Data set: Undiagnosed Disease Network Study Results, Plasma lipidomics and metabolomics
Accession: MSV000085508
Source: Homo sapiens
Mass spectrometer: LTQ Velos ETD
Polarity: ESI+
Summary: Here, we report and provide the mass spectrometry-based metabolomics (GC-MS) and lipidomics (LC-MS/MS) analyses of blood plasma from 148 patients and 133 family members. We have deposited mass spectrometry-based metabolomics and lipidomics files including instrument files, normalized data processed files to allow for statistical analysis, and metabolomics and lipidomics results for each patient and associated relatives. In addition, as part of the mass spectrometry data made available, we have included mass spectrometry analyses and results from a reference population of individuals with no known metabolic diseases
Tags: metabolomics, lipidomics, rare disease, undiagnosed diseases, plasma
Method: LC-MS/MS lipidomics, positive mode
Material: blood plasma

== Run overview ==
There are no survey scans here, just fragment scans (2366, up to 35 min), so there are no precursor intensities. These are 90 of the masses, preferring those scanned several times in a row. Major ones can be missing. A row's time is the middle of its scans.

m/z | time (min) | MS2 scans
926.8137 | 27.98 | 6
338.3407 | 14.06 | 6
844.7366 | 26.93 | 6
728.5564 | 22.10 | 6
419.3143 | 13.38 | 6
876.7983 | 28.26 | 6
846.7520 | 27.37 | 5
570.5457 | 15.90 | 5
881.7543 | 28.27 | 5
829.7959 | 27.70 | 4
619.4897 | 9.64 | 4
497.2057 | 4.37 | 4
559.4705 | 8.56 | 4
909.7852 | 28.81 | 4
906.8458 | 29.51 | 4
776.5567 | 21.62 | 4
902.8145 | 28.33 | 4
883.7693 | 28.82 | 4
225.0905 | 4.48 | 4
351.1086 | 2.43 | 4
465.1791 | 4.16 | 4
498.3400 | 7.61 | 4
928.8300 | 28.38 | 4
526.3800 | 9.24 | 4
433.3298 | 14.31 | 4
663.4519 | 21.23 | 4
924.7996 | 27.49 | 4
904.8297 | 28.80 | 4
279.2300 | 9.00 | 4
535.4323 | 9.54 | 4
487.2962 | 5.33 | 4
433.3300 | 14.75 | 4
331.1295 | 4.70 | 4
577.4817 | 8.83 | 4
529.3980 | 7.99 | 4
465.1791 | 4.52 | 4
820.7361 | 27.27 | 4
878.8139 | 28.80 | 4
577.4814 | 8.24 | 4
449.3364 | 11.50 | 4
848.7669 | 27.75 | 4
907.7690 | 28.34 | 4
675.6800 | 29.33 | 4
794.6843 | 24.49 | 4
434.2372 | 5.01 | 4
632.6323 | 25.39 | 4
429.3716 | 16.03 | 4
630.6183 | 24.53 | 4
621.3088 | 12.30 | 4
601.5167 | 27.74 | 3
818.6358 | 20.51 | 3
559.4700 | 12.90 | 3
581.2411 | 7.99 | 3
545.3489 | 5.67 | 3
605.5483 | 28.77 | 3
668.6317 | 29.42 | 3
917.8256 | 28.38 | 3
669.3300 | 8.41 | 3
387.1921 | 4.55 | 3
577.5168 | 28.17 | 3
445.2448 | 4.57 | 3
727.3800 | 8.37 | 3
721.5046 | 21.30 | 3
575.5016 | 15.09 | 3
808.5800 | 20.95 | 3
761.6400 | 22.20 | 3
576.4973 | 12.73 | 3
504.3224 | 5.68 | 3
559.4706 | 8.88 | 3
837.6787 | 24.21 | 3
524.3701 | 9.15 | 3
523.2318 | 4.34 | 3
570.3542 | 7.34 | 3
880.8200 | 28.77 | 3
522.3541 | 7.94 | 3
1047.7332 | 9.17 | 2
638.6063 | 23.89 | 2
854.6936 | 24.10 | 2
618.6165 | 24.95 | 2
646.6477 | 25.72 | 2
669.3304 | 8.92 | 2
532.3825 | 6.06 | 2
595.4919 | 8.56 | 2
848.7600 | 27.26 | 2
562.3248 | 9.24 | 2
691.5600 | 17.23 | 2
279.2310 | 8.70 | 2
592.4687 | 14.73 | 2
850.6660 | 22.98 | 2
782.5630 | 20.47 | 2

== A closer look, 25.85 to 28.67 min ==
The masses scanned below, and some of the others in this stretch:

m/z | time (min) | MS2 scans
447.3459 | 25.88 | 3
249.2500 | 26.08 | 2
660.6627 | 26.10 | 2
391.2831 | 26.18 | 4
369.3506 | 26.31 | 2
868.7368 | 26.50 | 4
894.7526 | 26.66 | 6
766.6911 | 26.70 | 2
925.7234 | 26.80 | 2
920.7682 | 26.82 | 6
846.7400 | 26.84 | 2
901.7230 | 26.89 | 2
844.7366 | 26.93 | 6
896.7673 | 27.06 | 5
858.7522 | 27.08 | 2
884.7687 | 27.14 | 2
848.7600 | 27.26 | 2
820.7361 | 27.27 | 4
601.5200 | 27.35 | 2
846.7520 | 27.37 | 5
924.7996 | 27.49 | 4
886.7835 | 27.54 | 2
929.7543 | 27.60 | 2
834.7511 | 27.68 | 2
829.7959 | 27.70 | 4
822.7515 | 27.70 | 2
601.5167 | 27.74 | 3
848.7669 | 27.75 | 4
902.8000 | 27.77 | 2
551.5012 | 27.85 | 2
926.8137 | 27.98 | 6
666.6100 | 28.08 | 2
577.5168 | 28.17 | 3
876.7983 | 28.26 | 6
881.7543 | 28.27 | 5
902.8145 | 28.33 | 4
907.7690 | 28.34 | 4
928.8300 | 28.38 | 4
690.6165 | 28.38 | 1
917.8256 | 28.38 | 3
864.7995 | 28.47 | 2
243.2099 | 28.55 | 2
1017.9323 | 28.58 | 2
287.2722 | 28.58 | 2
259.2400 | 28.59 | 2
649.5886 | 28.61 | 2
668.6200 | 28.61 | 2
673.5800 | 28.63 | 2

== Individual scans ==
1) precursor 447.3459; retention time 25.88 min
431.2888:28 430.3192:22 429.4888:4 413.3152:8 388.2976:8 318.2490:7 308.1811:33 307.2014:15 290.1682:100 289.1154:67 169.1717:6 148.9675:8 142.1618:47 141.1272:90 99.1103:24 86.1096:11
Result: Best ion formula, uncertain: C28H47O4+. Much of the strong signal is not assigned to this ion.

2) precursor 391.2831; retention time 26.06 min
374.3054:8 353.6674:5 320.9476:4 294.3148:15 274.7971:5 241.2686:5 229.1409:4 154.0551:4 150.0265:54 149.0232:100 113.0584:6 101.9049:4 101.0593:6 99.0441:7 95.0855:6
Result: C24H39O4+; most likely C24H38O4 as [M+H]+. No structure assigned.
Peaks: m/z 95.0855 C7H11+; m/z 99.0441 C5H7O2+; m/z 101.0593 C5H9O2+; m/z 149.0232 C8H5O3+

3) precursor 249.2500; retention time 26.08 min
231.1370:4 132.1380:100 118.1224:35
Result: Not annotated.

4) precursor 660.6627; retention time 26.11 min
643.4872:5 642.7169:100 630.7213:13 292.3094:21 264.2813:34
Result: Best ion formula, uncertain: C44H86NO2+. Much of the strong signal is not assigned to this ion.

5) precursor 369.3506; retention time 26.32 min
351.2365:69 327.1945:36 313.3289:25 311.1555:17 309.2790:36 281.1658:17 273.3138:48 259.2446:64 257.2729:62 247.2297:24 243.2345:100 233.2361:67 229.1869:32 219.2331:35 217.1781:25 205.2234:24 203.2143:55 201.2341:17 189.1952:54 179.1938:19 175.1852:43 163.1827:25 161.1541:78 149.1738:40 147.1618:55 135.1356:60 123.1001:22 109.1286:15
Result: The ion is C27H45+. A better scan would help confirm this. Much of the strong signal is not assigned to this ion.

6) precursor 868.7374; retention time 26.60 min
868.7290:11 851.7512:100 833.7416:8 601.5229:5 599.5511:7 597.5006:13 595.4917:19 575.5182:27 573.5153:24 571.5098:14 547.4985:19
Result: Best ion formula, uncertain: C55H98NO6+.

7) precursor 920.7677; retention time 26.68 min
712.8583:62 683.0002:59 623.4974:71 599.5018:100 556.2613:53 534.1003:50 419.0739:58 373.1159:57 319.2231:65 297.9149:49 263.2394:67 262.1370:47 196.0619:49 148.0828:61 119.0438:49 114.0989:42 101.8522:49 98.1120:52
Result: C59H102NO6+; most likely C59H98O6 as [M+NH4]+. No structure assigned.

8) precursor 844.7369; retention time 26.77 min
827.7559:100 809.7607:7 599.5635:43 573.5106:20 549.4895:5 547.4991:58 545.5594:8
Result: Best ion formula, uncertain: C53H98NO6+.

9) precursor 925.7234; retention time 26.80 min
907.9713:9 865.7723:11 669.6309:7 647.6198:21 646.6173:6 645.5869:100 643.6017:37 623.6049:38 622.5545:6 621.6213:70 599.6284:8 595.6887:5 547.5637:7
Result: Appears at about the same time as scan 7, and the two masses fit one molecule, C59H98O6, as [M+NH4]+ there and [M+Na]+ here. That would make the ion C59H98NaO6+.

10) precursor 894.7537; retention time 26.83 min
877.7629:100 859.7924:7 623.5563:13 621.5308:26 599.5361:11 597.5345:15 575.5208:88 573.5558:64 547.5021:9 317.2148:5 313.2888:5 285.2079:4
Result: Best ion formula, uncertain: C57H100NO6+.

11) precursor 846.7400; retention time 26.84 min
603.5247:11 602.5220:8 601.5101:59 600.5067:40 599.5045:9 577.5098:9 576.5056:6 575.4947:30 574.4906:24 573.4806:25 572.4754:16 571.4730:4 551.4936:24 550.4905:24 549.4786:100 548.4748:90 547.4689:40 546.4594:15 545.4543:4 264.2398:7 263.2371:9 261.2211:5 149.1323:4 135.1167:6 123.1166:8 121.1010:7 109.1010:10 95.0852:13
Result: Best ion formula, uncertain: C53H98NO6+. The selected precursor is its M+2 isotope peak.

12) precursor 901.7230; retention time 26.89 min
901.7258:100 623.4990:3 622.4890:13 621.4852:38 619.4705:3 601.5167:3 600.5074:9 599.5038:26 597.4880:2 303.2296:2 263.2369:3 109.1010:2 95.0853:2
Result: Best ion formula, uncertain: C57H98NaO6+.
Peaks: m/z 95.0853 C7H11+; m/z 109.1010 C8H13+; m/z 263.2369 C18H31O+; m/z 303.2296 C18H32NaO2+; m/z 597.4880 C39H65O4+; m/z 599.5038 C39H67O4+; m/z 623.4990 C39H68NaO4+; m/z 901.7258 precursor

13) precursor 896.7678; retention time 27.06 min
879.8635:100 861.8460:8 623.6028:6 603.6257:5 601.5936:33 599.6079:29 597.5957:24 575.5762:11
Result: Best ion formula, uncertain: C57H102NO6+. Much of the strong signal is not assigned to this ion.

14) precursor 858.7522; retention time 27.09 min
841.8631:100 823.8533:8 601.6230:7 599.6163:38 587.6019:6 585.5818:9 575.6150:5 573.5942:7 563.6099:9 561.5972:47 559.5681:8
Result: Best ion formula, uncertain: C54H100NO6+. A better scan would help confirm this. Much of the strong signal is not assigned to this ion.

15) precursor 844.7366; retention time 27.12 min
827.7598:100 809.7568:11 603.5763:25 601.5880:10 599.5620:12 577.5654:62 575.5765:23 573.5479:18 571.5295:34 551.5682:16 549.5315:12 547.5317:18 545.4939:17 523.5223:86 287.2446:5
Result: The ion is C53H98NO6+. A better scan would help confirm this.

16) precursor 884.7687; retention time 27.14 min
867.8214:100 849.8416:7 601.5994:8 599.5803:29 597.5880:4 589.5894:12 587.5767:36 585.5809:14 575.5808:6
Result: The ion is C56H102NO6+. Much of the strong signal is not assigned to this ion.

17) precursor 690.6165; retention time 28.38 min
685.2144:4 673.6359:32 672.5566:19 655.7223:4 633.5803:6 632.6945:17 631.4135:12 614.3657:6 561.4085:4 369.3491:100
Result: Lipid: CE 20:4 (C47H76O2, [M+NH4]+).

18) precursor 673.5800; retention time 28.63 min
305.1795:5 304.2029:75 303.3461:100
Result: Best ion formula, uncertain: C45H76NaO2+. The selected precursor is its M+2 isotope peak.

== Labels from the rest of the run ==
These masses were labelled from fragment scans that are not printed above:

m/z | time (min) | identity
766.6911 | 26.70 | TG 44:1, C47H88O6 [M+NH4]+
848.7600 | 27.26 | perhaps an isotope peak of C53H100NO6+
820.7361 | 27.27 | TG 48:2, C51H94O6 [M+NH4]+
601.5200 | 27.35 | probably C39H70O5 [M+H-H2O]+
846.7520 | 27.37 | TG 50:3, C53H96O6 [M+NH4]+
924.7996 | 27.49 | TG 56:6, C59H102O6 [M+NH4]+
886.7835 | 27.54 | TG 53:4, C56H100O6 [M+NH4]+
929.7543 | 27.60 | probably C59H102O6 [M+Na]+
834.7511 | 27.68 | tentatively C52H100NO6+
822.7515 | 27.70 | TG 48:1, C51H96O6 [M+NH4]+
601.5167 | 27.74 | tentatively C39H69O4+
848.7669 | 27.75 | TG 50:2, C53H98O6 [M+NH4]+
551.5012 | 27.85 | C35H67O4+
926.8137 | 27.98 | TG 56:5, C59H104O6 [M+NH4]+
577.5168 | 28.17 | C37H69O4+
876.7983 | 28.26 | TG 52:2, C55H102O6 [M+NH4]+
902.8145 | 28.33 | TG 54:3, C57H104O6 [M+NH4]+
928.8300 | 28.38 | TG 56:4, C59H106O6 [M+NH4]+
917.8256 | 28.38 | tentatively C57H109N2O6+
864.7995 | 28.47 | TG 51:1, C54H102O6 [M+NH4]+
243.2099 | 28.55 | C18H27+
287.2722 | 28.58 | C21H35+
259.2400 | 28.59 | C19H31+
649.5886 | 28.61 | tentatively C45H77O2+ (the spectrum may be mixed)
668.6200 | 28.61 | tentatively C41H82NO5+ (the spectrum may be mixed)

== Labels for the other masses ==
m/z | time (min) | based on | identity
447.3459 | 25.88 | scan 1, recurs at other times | tentatively C28H47O4+ (the spectrum may be mixed) (perhaps background, or a peak's tail)
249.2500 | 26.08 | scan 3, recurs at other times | not assigned (perhaps background, or a peak's tail)
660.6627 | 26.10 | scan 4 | tentatively C44H86NO2+ (the spectrum may be mixed)
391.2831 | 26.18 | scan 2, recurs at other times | probably C24H38O4 [M+H]+ (perhaps background, or a peak's tail)
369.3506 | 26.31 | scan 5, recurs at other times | probably C27H45+ (the spectrum may be mixed) (perhaps background, or a peak's tail)
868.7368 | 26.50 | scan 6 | tentatively C55H98NO6+
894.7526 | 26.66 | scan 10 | tentatively C57H100NO6+
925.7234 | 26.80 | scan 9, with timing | probably [M+Na]+ of the molecule that gives 920.7682 (C59H98O6)
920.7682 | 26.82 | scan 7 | probably C59H98O6 [M+NH4]+
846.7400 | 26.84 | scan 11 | perhaps an isotope peak of C53H98NO6+
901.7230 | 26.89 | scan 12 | tentatively C57H98NaO6+
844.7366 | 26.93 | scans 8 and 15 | tentatively C53H98NO6+
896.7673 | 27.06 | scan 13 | tentatively C57H102NO6+ (the spectrum may be mixed)
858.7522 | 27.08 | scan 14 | tentatively C54H100NO6+ (the spectrum may be mixed)
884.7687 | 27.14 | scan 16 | probably C56H102NO6+ (the spectrum may be mixed)
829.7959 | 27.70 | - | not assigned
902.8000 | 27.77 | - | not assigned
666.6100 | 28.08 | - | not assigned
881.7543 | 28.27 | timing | probably [M+Na]+ of the molecule that gives 876.7983 (TG 52:2)
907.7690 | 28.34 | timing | probably [M+Na]+ of the molecule that gives 902.8145 (TG 54:3)
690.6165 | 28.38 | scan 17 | CE 20:4, C47H76O2 [M+NH4]+
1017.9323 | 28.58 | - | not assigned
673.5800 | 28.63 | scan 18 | perhaps an isotope peak of C45H76NaO2+

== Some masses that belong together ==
- At 26.82 min, 2 masses probably come from one molecule, C59H98O6: 920.7682 [M+NH4]+ and 925.7234 [M+Na]+.
- At 28.26 min, 2 masses probably come from one molecule, TG 52:2 (C55H102O6): 876.7983 [M+NH4]+ and 881.7543 [M+Na]+.
- At 28.33 min, 2 masses probably come from one molecule, TG 54:3 (C57H104O6): 902.8145 [M+NH4]+ and 907.7690 [M+Na]+.